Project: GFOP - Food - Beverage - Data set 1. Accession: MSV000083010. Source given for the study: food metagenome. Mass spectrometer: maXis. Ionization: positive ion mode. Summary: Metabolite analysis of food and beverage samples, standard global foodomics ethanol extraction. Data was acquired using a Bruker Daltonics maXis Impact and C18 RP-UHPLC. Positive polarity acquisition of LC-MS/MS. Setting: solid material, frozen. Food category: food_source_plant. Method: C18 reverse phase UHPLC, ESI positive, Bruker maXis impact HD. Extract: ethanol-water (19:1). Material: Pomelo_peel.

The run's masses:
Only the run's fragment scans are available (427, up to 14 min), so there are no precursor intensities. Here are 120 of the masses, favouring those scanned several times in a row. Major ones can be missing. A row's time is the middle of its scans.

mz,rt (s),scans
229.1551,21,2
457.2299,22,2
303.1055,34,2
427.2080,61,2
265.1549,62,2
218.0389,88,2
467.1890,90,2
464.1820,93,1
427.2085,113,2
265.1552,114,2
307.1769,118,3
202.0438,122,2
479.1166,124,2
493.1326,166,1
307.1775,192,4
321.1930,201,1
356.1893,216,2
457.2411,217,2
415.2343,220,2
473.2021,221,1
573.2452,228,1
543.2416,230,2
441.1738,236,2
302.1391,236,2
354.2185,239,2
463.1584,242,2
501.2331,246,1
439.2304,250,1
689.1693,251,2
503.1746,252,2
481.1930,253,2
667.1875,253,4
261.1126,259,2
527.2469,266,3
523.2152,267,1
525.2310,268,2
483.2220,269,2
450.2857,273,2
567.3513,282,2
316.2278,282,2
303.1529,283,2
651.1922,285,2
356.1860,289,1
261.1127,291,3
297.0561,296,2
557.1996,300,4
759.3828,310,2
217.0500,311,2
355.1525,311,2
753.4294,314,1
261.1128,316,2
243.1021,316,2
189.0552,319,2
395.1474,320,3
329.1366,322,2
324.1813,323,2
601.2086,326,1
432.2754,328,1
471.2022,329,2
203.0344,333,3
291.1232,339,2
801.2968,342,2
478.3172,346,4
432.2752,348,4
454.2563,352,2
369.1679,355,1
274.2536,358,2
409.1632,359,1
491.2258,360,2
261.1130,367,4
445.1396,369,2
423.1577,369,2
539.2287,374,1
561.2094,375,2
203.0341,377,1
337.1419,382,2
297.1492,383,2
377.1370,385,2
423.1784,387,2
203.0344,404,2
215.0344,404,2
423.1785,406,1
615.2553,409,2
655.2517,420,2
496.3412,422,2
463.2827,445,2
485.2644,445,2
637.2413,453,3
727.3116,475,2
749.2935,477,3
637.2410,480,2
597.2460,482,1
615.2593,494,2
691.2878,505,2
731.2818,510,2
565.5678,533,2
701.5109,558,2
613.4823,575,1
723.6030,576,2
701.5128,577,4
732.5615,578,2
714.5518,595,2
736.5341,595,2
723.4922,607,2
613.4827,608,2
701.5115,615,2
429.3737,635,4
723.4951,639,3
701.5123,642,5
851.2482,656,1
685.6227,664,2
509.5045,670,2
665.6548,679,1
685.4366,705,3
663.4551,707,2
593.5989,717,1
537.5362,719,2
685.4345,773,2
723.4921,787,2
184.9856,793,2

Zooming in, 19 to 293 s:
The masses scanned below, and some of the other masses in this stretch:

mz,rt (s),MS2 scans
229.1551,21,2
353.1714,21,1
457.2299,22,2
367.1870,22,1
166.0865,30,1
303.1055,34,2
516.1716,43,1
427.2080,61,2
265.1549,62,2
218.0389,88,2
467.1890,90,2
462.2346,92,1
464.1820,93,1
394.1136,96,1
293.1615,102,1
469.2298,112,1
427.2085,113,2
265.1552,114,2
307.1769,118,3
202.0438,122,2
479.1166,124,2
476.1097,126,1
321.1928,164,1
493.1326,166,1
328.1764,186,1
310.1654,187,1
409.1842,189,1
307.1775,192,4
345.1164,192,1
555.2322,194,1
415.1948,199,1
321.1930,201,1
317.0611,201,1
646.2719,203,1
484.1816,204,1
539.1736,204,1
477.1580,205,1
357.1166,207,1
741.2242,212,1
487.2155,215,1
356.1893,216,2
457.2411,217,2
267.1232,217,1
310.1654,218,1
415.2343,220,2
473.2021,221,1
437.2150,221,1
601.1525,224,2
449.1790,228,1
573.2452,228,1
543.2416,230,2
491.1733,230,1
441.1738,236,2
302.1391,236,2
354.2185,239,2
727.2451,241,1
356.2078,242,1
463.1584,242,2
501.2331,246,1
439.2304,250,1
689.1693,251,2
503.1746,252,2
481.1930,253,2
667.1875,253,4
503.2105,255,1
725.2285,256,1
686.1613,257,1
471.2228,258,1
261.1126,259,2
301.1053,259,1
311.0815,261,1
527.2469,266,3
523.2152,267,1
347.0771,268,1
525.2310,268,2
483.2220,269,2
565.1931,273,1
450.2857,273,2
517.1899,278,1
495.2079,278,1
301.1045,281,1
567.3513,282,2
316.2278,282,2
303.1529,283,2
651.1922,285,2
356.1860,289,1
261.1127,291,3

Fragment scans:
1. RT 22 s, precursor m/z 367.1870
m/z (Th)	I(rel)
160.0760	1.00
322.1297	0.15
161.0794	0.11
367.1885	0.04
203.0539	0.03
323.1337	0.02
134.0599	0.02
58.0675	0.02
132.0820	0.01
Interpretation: Tentatively CN(C)CCc1c[nH]c2ccc(OC3OC(CO)C(O)C(O)C3O)cc12 or a related isomer (C18H26N2O6, [M+H]+). Estimated probability 0.54.
Assigned peaks: 160.0760 C10H10NO+; 322.1297 C16H20NO6+ (loss of C2H7N); 367.1885 C18H27N2O6+ (precursor)

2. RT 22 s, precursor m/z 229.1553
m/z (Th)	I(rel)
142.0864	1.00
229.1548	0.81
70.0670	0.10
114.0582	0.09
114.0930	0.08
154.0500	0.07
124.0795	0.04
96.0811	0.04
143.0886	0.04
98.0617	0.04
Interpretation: Ion C11H21N2O3+, likely [M+H]+ of C11H20N2O3; structure open. This scan alone may not settle the call. Estimated probability 0.84.
Assigned peaks: 96.0811 C6H10N+; 142.0864 C7H12NO2+ (loss of C4H9NO); 229.1548 C11H21N2O3+ (precursor)

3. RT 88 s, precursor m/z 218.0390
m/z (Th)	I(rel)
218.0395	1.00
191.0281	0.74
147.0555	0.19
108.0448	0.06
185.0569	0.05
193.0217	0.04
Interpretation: Likely 5-Hydroxythiabendazole, Oc1ccc2nc(-c3cscn3)[nH]c2c1 (C10H7N3OS, [M+H]+). Estimated probability 0.81. Class: Benzimidazoles.
Assigned peaks: 108.0448 C6H6NO+; 147.0555 C8H7N2O+ (loss of C2HNS); 191.0281 C9H7N2OS+ (loss of HCN); 218.0395 C10H8N3OS+ (precursor)
Candidates for C10H7N3OS [M+H]+, with the chance of each: 0.81 5-Hydroxythiabendazole, Oc1ccc2nc(-c3cscn3)[nH]c2c1; 0.05 2-(1,3-thiazol-4-yl)-1H-benzimidazol-4-ol, Oc1cccc2[nH]c(-c3cscn3)nc12; 0.14 other

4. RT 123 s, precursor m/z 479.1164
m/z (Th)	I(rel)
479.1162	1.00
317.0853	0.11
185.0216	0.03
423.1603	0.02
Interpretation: [M+Na]+ of C20H24O12; probably apiosylskimmin, O=c1ccc2ccc(OC3OC(COC4OCC(O)(CO)C4O)C(O)C(O)C3O)cc2o1 or a near isomer. Estimated probability 0.80. Class: Coumarins and derivatives. This scan alone may not settle the call.
Assigned peaks: 185.0216 C9H6NaO3+; 317.0853 C11H18NaO9+; 479.1162 C20H24NaO12+ (precursor)
Candidates for C20H24O12 [M+Na]+, with the chance of each: 0.43 apiosylskimmin, O=c1ccc2ccc(OC3OC(COC4OCC(O)(CO)C4O)C(O)C(O)C3O)cc2o1; 0.16 O=c1ccc2ccc(OC3OC(CO)C(O)C(O)C3OC3OCC(O)(CO)C3O)cc2o1; 0.06 O=c1ccc2ccc(OC3OC(COC4OCC(O)C(O)C4O)C(O)C(O)C3O)cc2o1; 0.35 other

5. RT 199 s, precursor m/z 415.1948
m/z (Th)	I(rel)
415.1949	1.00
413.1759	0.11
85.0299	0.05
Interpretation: Ion formula probably C19H28N4NaO5+. This ion alone may not settle the call.

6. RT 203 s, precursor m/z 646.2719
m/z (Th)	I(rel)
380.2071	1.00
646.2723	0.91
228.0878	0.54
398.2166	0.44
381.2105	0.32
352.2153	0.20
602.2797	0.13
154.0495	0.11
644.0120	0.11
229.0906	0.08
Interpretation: Ion formula probably C29H44NO15+. This ion alone may not settle the call. Estimated probability 0.69.
Assigned peaks: 154.0495 C7H8NO3+; 228.0878 C10H14NO5+; 380.2071 C20H30NO6+; 602.2797 C28H44NO13+ (loss of CO2); 646.2723 C29H44NO15+ (precursor)

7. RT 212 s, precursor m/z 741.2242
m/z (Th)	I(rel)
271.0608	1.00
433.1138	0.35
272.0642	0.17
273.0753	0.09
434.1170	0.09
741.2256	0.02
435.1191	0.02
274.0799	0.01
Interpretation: Ion formula C33H41O19+; adduct and structure open. Estimated probability 1.00. Class: Flavonoids.
Assigned peaks: 271.0608 C15H11O5+; 273.0753 C15H13O5+; 433.1138 C21H21O10+; 741.2256 C33H41O19+ (precursor)
Candidates for C33H41O19 [M]+, with the chance of each: 0.10 Pelargonidin 3-robinobioside-5-glucoside, CC1OC(OCC2OC(Oc3cc4c(OC5OC(CO)C(O)C(O)C5O)cc(O)cc4[o+]c3-c3ccc(O)cc3)C(O)C(O)C2O)C(O)C(O)C1O; 0.03 CC1OC(OCC2OC(Oc3cc4c(O)cc(OC5OC(CO)C(O)C(O)C5O)cc4[o+]c3-c3ccc(O)cc3)C(O)C(O)C2O)C(O)C(O)C1O; 0.87 other

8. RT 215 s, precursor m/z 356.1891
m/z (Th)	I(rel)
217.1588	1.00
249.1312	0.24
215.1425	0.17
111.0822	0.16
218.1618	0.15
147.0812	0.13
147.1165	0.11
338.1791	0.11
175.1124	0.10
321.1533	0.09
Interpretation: Ion formula C18H30NO4S+; adduct and structure open. Estimated probability 0.93.
Assigned peaks: 147.0812 C10H11O+; 147.1165 C11H15+; 175.1124 C12H15O+; 217.1588 C15H21O+; 249.1312 C15H21OS+; 321.1533 C18H25O3S+ (loss of H2O + NH3); 338.1791 C18H28NO3S+ (loss of H2O)

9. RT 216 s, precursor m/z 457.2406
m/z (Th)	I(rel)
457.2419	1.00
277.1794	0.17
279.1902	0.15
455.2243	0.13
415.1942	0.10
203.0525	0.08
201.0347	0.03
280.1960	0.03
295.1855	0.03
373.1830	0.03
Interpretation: Ion C21H38NaO9+, likely [M+Na]+ of C21H38O9; structure open.

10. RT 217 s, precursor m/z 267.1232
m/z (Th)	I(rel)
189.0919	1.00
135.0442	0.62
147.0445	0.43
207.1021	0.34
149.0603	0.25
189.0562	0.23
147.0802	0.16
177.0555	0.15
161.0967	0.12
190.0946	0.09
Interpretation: Ion formula C14H19O5+; adduct and structure open. Estimated probability 0.99. Class: Coumarans.
Assigned peaks: 135.0442 C8H7O2+; 147.0445 C9H7O2+; 147.0802 C10H11O+; 149.0603 C9H9O2+; 161.0967 C11H13O+; 177.0555 C10H9O3+ (loss of C4H10O2); 189.0919 C12H13O2+ (loss of C2H6O3); 207.1021 C12H15O3+ (loss of C2H4O2)

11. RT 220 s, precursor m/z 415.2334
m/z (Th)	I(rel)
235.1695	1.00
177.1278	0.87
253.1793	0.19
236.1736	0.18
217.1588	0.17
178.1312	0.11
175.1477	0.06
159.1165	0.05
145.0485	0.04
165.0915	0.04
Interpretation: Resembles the [M+H-H2O]+ spectrum of a known compound (CC(=O)CCC1=C(C)C(OC2OC(CO)C(O)C(O)C2O)C(O)CC1(C)C, m/z 371.2064); the precursor differs by +C2H4O. 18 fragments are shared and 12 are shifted. Ion formula C21H35O8+. The scaffold is a hypothesis.
Assigned peaks: 177.1278 C12H17O+; 217.1588 C15H21O+; 235.1695 C15H23O2+

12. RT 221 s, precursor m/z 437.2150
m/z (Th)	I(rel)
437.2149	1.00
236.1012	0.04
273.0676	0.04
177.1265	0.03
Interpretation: Ion formula C21H34NaO8+; adduct and structure open. This ion alone may not settle the call.

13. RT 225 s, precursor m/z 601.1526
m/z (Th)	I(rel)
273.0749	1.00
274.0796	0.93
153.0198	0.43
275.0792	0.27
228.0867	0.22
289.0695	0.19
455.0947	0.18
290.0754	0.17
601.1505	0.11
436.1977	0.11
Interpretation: Ion formula C27H30NaO14+; adduct and structure open. This scan alone may not settle the call.

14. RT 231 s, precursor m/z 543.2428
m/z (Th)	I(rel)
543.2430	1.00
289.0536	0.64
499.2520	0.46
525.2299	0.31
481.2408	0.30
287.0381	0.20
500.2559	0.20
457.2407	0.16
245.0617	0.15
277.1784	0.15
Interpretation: Ion C24H40NaO12+, likely [M+Na]+ of C24H40O12; structure open. Estimated probability 0.96.
Assigned peaks: 277.1784 C15H26NaO3+; 287.0381 C9H12NaO9+; 289.0536 C9H14NaO9+; 457.2407 C21H38NaO9+ (loss of C3H2O3); 481.2408 C23H38NaO9+ (loss of CH2O3); 499.2520 C23H40NaO10+ (loss of CO2); 525.2299 C24H38NaO11+ (loss of H2O); 543.2430 C24H40NaO12+ (precursor)

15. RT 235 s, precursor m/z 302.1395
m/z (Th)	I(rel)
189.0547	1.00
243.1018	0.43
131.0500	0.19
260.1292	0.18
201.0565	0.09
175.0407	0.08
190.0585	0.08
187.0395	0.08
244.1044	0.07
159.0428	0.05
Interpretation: Ion formula C17H20NO4+; adduct and structure open. Estimated probability 1.00. Class: Coumarins and derivatives.
Assigned peaks: 131.0500 C9H7O+; 187.0395 C11H7O3+; 189.0547 C11H9O3+; 243.1018 C15H15O3+ (loss of C2H5NO); 260.1292 C15H18NO3+ (loss of C2H2O)

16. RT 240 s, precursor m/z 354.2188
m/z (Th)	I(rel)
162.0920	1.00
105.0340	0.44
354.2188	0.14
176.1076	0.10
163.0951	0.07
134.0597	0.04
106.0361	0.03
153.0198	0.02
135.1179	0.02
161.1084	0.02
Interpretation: Likely N-[4-(3-benzamidopropylamino)butyl]benzamide, O=C(NCCCCNCCCNC(=O)c1ccccc1)c1ccccc1 (C21H27N3O2, [M+H]+). Estimated probability 0.71. Class: Benzene and substituted derivatives.
Assigned peaks: 105.0340 C7H5O+ benzoyl; 134.0597 C8H8NO+ from *CNC(=O)c1ccccc1; 162.0920 C10H12NO+ from *CCCNC(=O)c1ccccc1; 176.1076 C11H14NO+ from *CCCCNC(=O)c1ccccc1; 354.2188 C21H28N3O2+ (precursor)
Candidates for C21H27N3O2 [M+H]+, with the chance of each: 0.71 N-[4-(3-benzamidopropylamino)butyl]benzamide, O=C(NCCCCNCCCNC(=O)c1ccccc1)c1ccccc1; 0.29 other

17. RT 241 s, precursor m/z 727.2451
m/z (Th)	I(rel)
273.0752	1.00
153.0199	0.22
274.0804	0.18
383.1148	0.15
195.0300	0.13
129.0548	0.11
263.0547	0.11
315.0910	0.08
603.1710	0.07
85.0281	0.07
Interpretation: Ion C33H43O18+, likely [M+H]+ of C33H42O18; structure open.

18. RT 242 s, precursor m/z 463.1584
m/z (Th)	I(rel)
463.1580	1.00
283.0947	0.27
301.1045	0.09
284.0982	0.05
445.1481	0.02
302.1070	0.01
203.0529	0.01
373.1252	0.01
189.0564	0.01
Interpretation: Ion C21H28NaO10+, likely [M+Na]+ of C21H28O10; structure open. Estimated probability 0.97.
Assigned peaks: 203.0529 C6H12NaO6+; 283.0947 C15H16NaO4+; 301.1045 C15H18NaO5+; 373.1252 C18H22NaO7+ (loss of C3H6O3); 445.1481 C21H26NaO9+ (loss of H2O); 463.1580 C21H28NaO10+ (precursor)
Candidates for C21H28O10 [M+Na]+, with the chance of each: 0.18 COc1ccc2ccc(=O)oc2c1CC(O)C(C)(C)OC1OC(CO)C(O)C(O)C1O; 0.82 other

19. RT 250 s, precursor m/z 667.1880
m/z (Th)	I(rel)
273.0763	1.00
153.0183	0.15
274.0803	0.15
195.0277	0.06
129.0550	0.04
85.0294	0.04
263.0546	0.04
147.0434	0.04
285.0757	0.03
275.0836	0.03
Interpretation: Tentatively 6''-O-Malonylnaringin, CC1OC(OC2C(Oc3cc(O)c4c(c3)OC(c3ccc(O)cc3)CC4=O)OC(COC(=O)CC(=O)O)C(O)C2O)C(O)C(O)C1O or a related isomer (C30H34O17, [M+H]+). Estimated probability 0.53. Class: Flavonoids.
Assigned peaks: 153.0183 C7H5O4+; 273.0763 C15H13O5+
Candidates for C30H34O17 [M+H]+, with the chance of each: 0.34 6''-O-Malonylnaringin, CC1OC(OC2C(Oc3cc(O)c4c(c3)OC(c3ccc(O)cc3)CC4=O)OC(COC(=O)CC(=O)O)C(O)C2O)C(O)C(O)C1O; 0.66 other

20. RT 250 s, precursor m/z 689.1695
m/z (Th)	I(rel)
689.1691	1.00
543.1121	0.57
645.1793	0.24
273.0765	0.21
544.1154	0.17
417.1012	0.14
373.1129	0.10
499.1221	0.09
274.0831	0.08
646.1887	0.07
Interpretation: Appears at about the same time as scan 19, and the two masses fit one molecule, C30H34O17, as [M+H]+ there and [M+Na]+ here. Tentatively 6''-O-Malonylnaringin, CC1OC(OC2C(Oc3cc(O)c4c(c3)OC(c3ccc(O)cc3)CC4=O)OC(COC(=O)CC(=O)O)C(O)C2O)C(O)C(O)C1O or a related isomer (C30H34O17, [M+Na]+). Estimated probability 0.64. Class: Flavonoids.
Assigned peaks: 273.0765 C15H13O5+; 274.0831 C15H14O5+•; 373.1129 C16H21O10+; 417.1012 C15H22NaO12+; 499.1221 C23H24NaO11+; 543.1121 C24H24NaO13+; 645.1793 C29H34NaO15+ (loss of CO2); 689.1691 C30H34NaO17+ (precursor)

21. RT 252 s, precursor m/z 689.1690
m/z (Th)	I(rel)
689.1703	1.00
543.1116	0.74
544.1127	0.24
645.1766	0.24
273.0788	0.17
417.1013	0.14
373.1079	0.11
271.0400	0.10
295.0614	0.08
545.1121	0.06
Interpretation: Elutes with scan 19, and together they fit one molecule, C30H34O17, as [M+H]+ there and [M+Na]+ here. Tentatively 6''-O-Malonylnaringin, CC1OC(OC2C(Oc3cc(O)c4c(c3)OC(c3ccc(O)cc3)CC4=O)OC(COC(=O)CC(=O)O)C(O)C2O)C(O)C(O)C1O or a related isomer (C30H34O17, [M+Na]+). Estimated probability 0.65. Class: Flavonoids.
Assigned peaks: 295.0614 C17H11O5+; 373.1079 C23H17O5+; 417.1013 C15H22NaO12+; 543.1116 C24H24NaO13+; 545.1121 C20H26NaO16+; 689.1703 C30H34NaO17+ (precursor)

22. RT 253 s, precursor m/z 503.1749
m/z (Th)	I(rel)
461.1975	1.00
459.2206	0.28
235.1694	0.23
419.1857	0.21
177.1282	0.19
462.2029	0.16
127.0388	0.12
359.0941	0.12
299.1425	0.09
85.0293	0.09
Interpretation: Ion formula C20H32NaO13+; adduct and structure open. This scan alone may not settle the call. Some main peaks are unassigned, so the spectrum may be mixed.

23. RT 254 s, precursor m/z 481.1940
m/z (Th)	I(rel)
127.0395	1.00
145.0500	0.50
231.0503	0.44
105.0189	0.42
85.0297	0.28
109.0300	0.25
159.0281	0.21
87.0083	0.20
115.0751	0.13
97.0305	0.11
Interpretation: Ion formula probably C20H33O13+. Estimated probability 0.69.
Assigned peaks: 87.0083 C3H3O3+; 105.0189 C3H5O4+; 115.0751 C6H11O2+; 127.0395 C6H7O3+; 145.0500 C6H9O4+; 231.0503 C9H11O7+

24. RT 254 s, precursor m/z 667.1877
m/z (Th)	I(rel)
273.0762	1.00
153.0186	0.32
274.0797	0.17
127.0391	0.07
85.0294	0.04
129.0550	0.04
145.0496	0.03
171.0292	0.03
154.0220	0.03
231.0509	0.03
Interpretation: [M+H]+ of C30H34O17; probably 6''-O-Malonylnaringin, CC1OC(OC2C(Oc3cc(O)c4c(c3)OC(c3ccc(O)cc3)CC4=O)OC(COC(=O)CC(=O)O)C(O)C2O)C(O)C(O)C1O or a near isomer. Estimated probability 0.72. Class: Flavonoids.
Assigned peaks: 127.0391 C6H7O3+; 153.0186 C7H5O4+; 273.0762 C15H13O5+

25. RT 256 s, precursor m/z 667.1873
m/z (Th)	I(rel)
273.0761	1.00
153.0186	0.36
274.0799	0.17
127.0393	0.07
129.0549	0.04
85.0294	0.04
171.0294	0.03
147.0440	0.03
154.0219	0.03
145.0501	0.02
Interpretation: [M+H]+ of C30H34O17; probably 6''-O-Malonylnaringin, CC1OC(OC2C(Oc3cc(O)c4c(c3)OC(c3ccc(O)cc3)CC4=O)OC(COC(=O)CC(=O)O)C(O)C2O)C(O)C(O)C1O or a near isomer. Estimated probability 0.72. Class: Flavonoids.
Assigned peaks: 127.0393 C6H7O3+; 153.0186 C7H5O4+; 273.0761 C15H13O5+

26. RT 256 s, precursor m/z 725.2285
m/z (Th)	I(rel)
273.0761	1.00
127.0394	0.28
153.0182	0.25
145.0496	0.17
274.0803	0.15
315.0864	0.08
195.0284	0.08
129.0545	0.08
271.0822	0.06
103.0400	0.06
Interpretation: C33H40O18, seen as [M+H]+. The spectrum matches Melitidin, CC1OC(OC2C(Oc3cc(O)c4c(c3)OC(c3ccc(O)cc3)CC4=O)OC(COC(=O)CC(C)(O)CC(=O)O)C(O)C2O)C(O)C(O)C1O (MSI level 2). No standard was run, so an isomer is possible. Belongs to Phenylpropanoids and polyketides > Flavonoids.
Assigned peaks: 103.0400 C4H7O3+; 127.0394 C6H7O3+; 129.0545 C6H9O3+; 145.0496 C6H9O4+; 153.0182 C7H5O4+; 195.0284 C9H7O5+; 271.0822 C12H15O7+; 273.0761 C15H13O5+; 315.0864 C17H15O6+

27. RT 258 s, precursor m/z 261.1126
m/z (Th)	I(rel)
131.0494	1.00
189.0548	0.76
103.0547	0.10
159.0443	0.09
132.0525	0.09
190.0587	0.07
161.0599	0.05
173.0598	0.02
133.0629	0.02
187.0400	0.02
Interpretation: Ion formula C15H17O4+; adduct and structure open. Estimated probability 1.00. Class: Coumarins and derivatives. May be an in-source fragment.
Assigned peaks: 103.0547 C8H7+; 131.0494 C9H7O+; 159.0443 C10H7O2+; 161.0599 C10H9O2+; 189.0548 C11H9O3+ (loss of C4H8O)

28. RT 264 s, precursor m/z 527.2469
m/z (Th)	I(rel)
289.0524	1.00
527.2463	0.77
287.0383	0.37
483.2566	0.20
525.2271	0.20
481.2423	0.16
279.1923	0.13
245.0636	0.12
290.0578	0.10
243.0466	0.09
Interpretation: Ion C24H40NaO11+, likely [M+Na]+ of C24H40O11; structure open.

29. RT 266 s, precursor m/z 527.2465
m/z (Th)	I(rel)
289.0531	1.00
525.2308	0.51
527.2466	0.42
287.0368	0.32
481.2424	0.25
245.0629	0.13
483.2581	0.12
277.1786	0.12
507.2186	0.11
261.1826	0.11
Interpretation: Ion C24H40NaO11+, likely [M+Na]+ of C24H40O11; structure open. Estimated probability 0.89.
Assigned peaks: 245.0629 C8H14NaO7+; 261.1826 C15H26NaO2+; 277.1786 C15H26NaO3+; 289.0531 C9H14NaO9+; 481.2424 C23H38NaO9+ (loss of CH2O2); 483.2581 C23H40NaO9+ (loss of CO2); 527.2466 C24H40NaO11+ (precursor)

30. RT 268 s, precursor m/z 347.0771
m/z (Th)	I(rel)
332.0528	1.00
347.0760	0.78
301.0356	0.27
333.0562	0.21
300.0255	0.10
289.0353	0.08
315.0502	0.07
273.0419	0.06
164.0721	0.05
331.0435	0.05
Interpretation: Ion formula C17H15O8+; adduct and structure open. May be an in-source fragment. Estimated probability 0.93.
Assigned peaks: 289.0353 C14H9O7+ (loss of C3H6O); 301.0356 C15H9O7+ (loss of C2H6O); 315.0502 C16H11O7+ (loss of CH4O); 332.0528 C16H12O8+•; 347.0760 C17H15O8+ (precursor)

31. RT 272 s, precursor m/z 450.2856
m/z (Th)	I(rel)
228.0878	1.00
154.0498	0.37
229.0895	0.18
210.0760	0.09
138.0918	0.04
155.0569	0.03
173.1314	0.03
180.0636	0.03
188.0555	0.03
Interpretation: Ranked ion formulas (unconfirmed): C25H40NO6+ 0.82. Assuming C25H40NO6+: peaks explained: 228.0878 C10H14NO5+, 210.0760 C10H12NO4+, 154.0498 C7H8NO3+, 138.0918 C8H12NO+. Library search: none.

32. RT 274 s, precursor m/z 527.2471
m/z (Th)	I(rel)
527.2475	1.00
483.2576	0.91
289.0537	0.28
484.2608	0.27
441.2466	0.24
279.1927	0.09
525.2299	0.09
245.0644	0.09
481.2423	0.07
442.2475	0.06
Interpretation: Ion C24H40NaO11+, likely [M+Na]+ of C24H40O11; structure open. Estimated probability 0.97. Class: Prenol lipids.
Assigned peaks: 245.0644 C8H14NaO7+; 279.1927 C15H28NaO3+; 289.0537 C9H14NaO9+; 441.2466 C21H38NaO8+ (loss of C3H2O3); 481.2423 C23H38NaO9+ (loss of CH2O2); 483.2576 C23H40NaO9+ (loss of CO2); 527.2475 C24H40NaO11+ (precursor)

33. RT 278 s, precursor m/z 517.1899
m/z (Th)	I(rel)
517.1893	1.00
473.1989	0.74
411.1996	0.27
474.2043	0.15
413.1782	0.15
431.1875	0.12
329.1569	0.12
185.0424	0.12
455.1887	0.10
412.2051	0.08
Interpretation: Ion C21H34NaO13+, likely [M+Na]+ of C21H34O13; structure open. Estimated probability 0.97.
Assigned peaks: 185.0424 C6H10NaO5+; 329.1569 C14H26NaO7+; 411.1996 C19H32NaO8+; 413.1782 C18H30NaO9+; 455.1887 C20H32NaO10+ (loss of CH2O3); 473.1989 C20H34NaO11+ (loss of CO2); 517.1893 C21H34NaO13+ (precursor)

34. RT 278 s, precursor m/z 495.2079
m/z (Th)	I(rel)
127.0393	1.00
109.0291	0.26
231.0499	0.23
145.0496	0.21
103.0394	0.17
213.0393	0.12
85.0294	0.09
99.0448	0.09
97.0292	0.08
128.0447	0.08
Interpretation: Appears at about the same time as scan 33, and the two masses fit one molecule, C21H34O13, as [M+Na]+ there and [M+H]+ here. That would make the ion C21H35O13+.
Assigned peaks: 85.0294 C4H5O2+; 97.0292 C5H5O2+; 99.0448 C5H7O2+; 103.0394 C4H7O3+; 109.0291 C6H5O2+; 127.0393 C6H7O3+; 145.0496 C6H9O4+; 213.0393 C9H9O6+; 231.0499 C9H11O7+

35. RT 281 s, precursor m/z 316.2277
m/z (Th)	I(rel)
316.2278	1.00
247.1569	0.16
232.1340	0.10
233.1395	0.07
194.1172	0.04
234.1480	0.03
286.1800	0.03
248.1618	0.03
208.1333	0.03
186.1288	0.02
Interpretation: Ion formula C20H30NO2+; adduct and structure open. Estimated probability 0.98.
Assigned peaks: 186.1288 C13H16N+; 194.1172 C11H16NO2+; 208.1333 C12H18NO2+; 232.1340 C14H18NO2+ (loss of C6H12); 247.1569 C15H21NO2+•; 286.1800 C18H24NO2+ (loss of C2H6); 316.2278 C20H30NO2+ (precursor)

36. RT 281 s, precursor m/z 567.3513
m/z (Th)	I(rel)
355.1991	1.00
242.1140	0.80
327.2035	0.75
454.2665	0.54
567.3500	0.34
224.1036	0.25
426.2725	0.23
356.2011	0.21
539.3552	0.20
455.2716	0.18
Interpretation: Ion C27H47N6O7+, likely [M+H]+ of C27H46N6O7; structure open. Estimated probability 1.00. Class: Carboxylic acids and derivatives.
Assigned peaks: 224.1036 C10H14N3O3+; 242.1140 C10H16N3O4+; 327.2035 C15H27N4O4+; 355.1991 C16H27N4O5+; 426.2725 C20H36N5O5+; 454.2665 C21H36N5O6+; 539.3552 C26H47N6O6+ (loss of CO); 567.3500 C27H47N6O7+ (precursor)
Candidates for C27H46N6O7 [M+H]+, with the chance of each: 0.09 Cyclo(glycylleucylvalylleucylprolylseryl), CC(C)CC1N=C(O)C(C(C)C)N=C(O)C(CC(C)C)N=C(O)CN=C(O)C(CO)N=C(O)C2CCCN2C1=O; 0.06 CCC(C)C1NC(=O)CNC(=O)C(CO)NC(=O)C2CCCN2C(=O)C(C(C)CC)NC(=O)C(C(C)C)NC1=O (in silico); 0.85 other

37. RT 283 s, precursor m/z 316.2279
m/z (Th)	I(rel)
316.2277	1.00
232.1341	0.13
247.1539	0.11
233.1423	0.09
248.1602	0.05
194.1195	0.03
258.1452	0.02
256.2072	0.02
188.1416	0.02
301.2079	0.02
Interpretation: Ion formula C20H30NO2+; adduct and structure open. This scan alone may not settle the call.

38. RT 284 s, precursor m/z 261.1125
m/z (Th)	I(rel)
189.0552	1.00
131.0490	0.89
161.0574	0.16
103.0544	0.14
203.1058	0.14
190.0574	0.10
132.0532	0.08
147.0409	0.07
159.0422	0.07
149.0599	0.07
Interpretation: Ion C15H17O4+, likely [M+H]+ of C15H16O4; structure open. Estimated probability 0.73. Class: Coumarins and derivatives.
Assigned peaks: 103.0544 C8H7+; 131.0490 C9H7O+; 149.0599 C9H9O2+; 189.0552 C11H9O3+ (loss of C4H8O)
Candidates, with the chance of each: 0.13 Meranzin, COc1ccc2ccc(=O)oc2c1CC(O)C(C)(C)O as [M+H-H2O]+; 0.09 Isomeranzin, COc1ccc2ccc(=O)oc2c1CC(=O)C(C)C as [M+H]+; 0.08 Meranzin, COc1ccc2ccc(=O)oc2c1CC1OC1(C)C as [M+H]+; 0.70 other

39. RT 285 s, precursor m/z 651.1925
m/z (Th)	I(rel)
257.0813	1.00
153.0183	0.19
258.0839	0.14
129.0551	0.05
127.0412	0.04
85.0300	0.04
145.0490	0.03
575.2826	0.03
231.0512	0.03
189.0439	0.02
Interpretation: Ion formula probably C30H35O16+. Estimated probability 0.90. Class: Flavonoids. This scan alone may not settle the call.
Assigned peaks: 129.0551 C6H9O3+; 153.0183 C7H5O4+; 257.0813 C15H13O4+

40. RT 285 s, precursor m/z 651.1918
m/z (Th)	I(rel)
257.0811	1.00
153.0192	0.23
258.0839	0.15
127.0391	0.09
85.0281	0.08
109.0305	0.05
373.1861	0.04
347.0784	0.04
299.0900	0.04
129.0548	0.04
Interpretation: Ion formula probably C30H35O16+. This scan alone may not settle the call. Estimated probability 0.50.
Assigned peaks: 85.0281 C4H5O2+; 127.0391 C6H7O3+; 153.0192 C7H5O4+; 257.0811 C15H13O4+; 373.1861 C18H29O8+

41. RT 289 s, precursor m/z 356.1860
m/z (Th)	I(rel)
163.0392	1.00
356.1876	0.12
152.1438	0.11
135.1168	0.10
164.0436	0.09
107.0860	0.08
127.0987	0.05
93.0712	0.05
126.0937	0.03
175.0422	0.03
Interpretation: Ion formula C21H26NO4+; adduct and structure open. Estimated probability 0.99.
Assigned peaks: 107.0860 C8H11+; 135.1168 C10H15+; 152.1438 C10H18N+; 163.0392 C9H7O3+; 356.1876 C21H26NO4+ (precursor)

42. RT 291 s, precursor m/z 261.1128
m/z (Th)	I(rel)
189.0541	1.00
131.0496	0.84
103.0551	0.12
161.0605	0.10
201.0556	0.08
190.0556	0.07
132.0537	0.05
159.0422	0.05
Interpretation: Ion C15H17O4+, likely [M+H]+ of C15H16O4; structure open. Estimated probability 0.74. Class: Coumarins and derivatives.
Assigned peaks: 103.0551 C8H7+; 131.0496 C9H7O+; 161.0605 C10H9O2+; 189.0541 C11H9O3+ (loss of C4H8O); 201.0556 C12H9O3+ (loss of C3H8O)
Candidates, with the chance of each: 0.13 Meranzin, COc1ccc2ccc(=O)oc2c1CC(O)C(C)(C)O as [M+H-H2O]+; 0.09 Isomeranzin, COc1ccc2ccc(=O)oc2c1CC(=O)C(C)C as [M+H]+; 0.08 Meranzin, COc1ccc2ccc(=O)oc2c1CC1OC1(C)C as [M+H]+; 0.70 other

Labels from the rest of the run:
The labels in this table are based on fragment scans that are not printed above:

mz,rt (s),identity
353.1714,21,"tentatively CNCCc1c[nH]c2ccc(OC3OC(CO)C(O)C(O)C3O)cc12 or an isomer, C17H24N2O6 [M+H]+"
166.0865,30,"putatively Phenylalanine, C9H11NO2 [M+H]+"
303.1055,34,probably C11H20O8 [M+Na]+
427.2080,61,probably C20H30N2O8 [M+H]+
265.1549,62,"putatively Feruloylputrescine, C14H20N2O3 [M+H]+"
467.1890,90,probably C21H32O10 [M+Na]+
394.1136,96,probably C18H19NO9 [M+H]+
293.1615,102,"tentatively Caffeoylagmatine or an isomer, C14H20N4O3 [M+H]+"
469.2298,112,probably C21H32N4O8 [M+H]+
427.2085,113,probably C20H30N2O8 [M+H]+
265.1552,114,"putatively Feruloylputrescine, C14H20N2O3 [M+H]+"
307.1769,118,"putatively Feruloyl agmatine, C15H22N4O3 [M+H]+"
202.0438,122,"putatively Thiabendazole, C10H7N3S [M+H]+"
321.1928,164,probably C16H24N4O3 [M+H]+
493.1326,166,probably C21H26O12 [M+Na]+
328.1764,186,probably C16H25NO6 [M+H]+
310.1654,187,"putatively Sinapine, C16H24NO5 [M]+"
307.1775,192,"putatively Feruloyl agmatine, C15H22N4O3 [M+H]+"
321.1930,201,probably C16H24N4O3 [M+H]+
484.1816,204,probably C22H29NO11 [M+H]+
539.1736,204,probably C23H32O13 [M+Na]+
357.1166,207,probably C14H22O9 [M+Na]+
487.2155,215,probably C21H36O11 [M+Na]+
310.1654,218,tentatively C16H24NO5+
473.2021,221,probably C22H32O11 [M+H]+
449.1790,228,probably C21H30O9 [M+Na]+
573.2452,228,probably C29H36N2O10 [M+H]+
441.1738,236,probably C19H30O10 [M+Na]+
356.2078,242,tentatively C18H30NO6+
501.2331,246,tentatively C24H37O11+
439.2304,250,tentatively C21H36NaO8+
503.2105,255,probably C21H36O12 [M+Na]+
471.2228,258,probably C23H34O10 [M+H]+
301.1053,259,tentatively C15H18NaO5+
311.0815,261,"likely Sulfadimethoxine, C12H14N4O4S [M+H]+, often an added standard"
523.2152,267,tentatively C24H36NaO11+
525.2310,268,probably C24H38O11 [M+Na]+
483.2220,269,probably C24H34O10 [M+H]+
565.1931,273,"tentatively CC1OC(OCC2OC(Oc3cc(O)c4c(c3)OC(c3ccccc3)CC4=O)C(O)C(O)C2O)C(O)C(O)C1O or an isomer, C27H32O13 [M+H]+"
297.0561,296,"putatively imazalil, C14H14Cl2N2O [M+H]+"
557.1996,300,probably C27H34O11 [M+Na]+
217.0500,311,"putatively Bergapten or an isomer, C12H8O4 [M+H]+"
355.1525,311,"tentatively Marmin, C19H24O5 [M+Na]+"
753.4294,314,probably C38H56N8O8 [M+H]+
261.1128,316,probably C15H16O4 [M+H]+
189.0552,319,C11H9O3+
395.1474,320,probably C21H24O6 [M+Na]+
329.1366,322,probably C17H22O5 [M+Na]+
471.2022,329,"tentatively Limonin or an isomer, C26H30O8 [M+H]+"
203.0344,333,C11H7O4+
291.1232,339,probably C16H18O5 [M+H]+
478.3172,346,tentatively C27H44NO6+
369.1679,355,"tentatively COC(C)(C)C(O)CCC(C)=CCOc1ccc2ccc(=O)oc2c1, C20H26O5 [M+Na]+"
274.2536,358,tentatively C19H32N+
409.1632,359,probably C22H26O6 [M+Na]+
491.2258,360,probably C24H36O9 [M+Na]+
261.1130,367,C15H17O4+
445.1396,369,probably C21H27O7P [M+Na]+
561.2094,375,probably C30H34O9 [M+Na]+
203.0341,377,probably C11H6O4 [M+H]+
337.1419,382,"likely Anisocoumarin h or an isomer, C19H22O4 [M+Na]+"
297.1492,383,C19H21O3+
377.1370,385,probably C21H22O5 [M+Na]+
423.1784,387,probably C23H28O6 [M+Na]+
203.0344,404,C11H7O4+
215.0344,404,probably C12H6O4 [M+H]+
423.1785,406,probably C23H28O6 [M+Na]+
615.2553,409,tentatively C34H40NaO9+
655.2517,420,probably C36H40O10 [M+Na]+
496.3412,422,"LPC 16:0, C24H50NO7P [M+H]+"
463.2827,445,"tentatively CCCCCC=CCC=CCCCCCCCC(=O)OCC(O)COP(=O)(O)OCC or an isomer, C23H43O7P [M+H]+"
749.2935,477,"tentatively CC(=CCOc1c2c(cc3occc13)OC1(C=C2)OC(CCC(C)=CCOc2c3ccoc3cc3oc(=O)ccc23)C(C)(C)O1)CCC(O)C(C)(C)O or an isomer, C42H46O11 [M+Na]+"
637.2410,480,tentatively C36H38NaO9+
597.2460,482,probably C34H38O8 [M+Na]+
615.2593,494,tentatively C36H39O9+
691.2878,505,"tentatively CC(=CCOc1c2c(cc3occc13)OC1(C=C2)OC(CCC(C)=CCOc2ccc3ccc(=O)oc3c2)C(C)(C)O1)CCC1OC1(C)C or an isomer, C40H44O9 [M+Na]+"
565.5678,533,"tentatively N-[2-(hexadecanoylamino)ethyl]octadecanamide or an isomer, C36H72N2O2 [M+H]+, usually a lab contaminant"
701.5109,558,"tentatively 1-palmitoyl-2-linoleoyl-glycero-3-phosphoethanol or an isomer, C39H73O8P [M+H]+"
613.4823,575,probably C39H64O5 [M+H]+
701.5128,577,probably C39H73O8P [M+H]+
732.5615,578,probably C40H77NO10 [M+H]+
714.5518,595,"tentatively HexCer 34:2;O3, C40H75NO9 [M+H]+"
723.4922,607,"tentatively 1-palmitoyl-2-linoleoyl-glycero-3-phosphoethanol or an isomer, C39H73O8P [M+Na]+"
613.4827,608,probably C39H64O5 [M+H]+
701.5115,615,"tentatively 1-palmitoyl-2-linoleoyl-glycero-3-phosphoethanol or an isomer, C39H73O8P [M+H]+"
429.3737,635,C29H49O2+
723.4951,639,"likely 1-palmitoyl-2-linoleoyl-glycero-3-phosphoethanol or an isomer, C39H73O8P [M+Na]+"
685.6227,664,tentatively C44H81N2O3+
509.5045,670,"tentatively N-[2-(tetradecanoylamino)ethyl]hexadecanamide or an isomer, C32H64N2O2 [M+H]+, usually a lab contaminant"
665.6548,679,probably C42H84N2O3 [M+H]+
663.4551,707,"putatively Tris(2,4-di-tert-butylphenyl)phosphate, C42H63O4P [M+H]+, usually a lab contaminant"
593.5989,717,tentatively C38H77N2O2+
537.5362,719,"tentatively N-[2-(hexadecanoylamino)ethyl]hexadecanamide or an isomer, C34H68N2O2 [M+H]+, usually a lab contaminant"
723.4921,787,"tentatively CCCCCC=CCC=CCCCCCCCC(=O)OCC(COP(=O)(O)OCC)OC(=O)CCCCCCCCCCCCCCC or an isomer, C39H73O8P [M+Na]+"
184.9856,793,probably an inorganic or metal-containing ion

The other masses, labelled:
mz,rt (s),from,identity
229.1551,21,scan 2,probably C11H20N2O3 [M+H]+
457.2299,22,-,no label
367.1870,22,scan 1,"tentatively CN(C)CCc1c[nH]c2ccc(OC3OC(CO)C(O)C(O)C3O)cc12 or an isomer, C18H26N2O6 [M+H]+"
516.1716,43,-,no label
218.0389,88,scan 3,"likely 5-Hydroxythiabendazole, C10H7N3OS [M+H]+"
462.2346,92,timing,probably [M+NH4]+ of the molecule that gives 467.1890 (C21H32O10)
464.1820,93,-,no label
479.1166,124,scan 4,"likely apiosylskimmin or an isomer, C20H24O12 [M+Na]+"
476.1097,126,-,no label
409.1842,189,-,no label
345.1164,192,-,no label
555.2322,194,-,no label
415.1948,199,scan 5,tentatively C19H28N4NaO5+
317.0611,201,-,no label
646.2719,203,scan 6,tentatively C29H44NO15+
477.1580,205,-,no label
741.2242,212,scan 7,C33H41O19+
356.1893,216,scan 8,C18H30NO4S+
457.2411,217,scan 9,probably C21H38O9 [M+Na]+
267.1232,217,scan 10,C14H19O5+
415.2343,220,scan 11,C21H35O8+
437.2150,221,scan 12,probably C21H34NaO8+
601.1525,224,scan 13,probably C27H30NaO14+
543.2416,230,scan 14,probably C24H40O12 [M+Na]+
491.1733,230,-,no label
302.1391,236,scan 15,C17H20NO4+
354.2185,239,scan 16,"likely N-[4-(3-benzamidopropylamino)butyl]benzamide, C21H27N3O2 [M+H]+"
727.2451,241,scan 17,probably C33H42O18 [M+H]+
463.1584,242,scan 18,probably C21H28O10 [M+Na]+
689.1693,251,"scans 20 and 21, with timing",probably [M+Na]+ of the molecule that gives 667.1875 (likely 6''-O-Malonylnaringin or an isomer)
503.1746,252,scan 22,probably C20H32NaO13+ (the spectrum may be mixed)
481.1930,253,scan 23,tentatively C20H33O13+
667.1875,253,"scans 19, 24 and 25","likely 6''-O-Malonylnaringin or an isomer, C30H34O17 [M+H]+"
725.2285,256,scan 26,"putatively Melitidin or an isomer, C33H40O18 [M+H]+"
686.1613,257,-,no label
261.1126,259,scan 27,C15H17O4+
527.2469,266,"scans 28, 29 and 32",probably C24H40O11 [M+Na]+
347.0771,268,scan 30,probably C17H15O8+
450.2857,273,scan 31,no label
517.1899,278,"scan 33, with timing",probably [M+Na]+ of the molecule that gives 495.2079 (C21H34O13)
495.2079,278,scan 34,probably C21H34O13 [M+H]+
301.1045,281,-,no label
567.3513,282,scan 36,probably C27H46N6O7 [M+H]+
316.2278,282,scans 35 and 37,C20H30NO2+
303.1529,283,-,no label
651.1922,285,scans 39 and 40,tentatively C30H35O16+
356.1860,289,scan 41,C21H26NO4+
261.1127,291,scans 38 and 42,probably C15H16O4 [M+H]+
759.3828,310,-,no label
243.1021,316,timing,probably [M+H-H2O]+ of the molecule that gives 261.1128 (C15H16O4)
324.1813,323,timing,probably [M+NH4]+ of the molecule that gives 329.1366 (C17H22O5)
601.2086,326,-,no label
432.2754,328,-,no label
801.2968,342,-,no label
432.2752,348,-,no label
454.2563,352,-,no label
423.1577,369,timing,probably [M+H]+ of the molecule that gives 445.1396 (C21H27O7P)
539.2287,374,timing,probably [M+H]+ of the molecule that gives 561.2094 (C30H34O9)
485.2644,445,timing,probably [M+Na]+ of the molecule that gives 463.2827 (tentatively CCCCCC=CCC=CCCCCCCCC(=O)OCC(O)COP(=O)(O)OCC or an isomer)
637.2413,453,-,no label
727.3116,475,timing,probably [M+H]+ of the molecule that gives 749.2935 (C42H46O11)
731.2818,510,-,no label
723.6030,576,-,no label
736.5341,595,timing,probably [M+Na]+ of the molecule that gives 714.5518 (tentatively HexCer 34:2;O3)
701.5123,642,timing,probably [M+H]+ of the molecule that gives 723.4951 (C39H73O8P)
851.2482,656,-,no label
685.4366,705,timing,"probably [M+Na]+ of the molecule that gives 663.4551 (putatively Tris(2,4-di-tert-butylphenyl)phosphate), usually a lab contaminant"
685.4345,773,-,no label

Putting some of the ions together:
- At 90 s, 2 masses probably come from one molecule, C21H32O10: 467.1890 [M+Na]+ and 462.2346 [M+NH4]+.
- At 253 s, 2 masses probably come from one molecule, likely 6''-O-Malonylnaringin or an isomer (C30H34O17): 667.1875 [M+H]+ and 689.1693 [M+Na]+.
- At 278 s, 2 masses probably come from one molecule, C21H34O13: 495.2079 [M+H]+ and 517.1899 [M+Na]+.
- At 316 s, 2 masses probably come from one molecule, C15H16O4: 261.1128 [M+H]+ and 243.1021 [M+H-H2O]+.
- At 322 s, 2 masses probably come from one molecule, C17H22O5: 329.1366 [M+Na]+ and 324.1813 [M+NH4]+.
- At 369 s, 2 masses probably come from one molecule, C21H27O7P: 445.1396 [M+Na]+ and 423.1577 [M+H]+.
- At 375 s, 2 masses probably come from one molecule, C30H34O9: 561.2094 [M+Na]+ and 539.2287 [M+H]+.
- At 445 s, 2 masses probably come from one molecule, tentatively CCCCCC=CCC=CCCCCCCCC(=O)OCC(O)COP(=O)(O)OCC or an isomer (C23H43O7P): 463.2827 [M+H]+ and 485.2644 [M+Na]+.
- At 477 s, 2 masses probably come from one molecule, tentatively CC(=CCOc1c2c(cc3occc13)OC1(C=C2)OC(CCC(C)=CCOc2c3ccoc3cc3oc(=O)ccc23)C(C)(C)O1)CCC(O)C(C)(C)O or an isomer (C42H46O11): 749.2935 [M+Na]+ and 727.3116 [M+H]+.
- At 595 s, 2 masses probably come from one molecule, tentatively HexCer 34:2;O3 (C40H75NO9): 714.5518 [M+H]+ and 736.5341 [M+Na]+.
- At 639 s, 2 masses probably come from one molecule, likely 1-palmitoyl-2-linoleoyl-glycero-3-phosphoethanol or an isomer (C39H73O8P): 723.4951 [M+Na]+ and 701.5123 [M+H]+.
- At 707 s, 2 masses probably come from one molecule, putatively Tris(2,4-di-tert-butylphenyl)phosphate (C42H63O4P), usually a lab contaminant: 663.4551 [M+H]+ and 685.4366 [M+Na]+.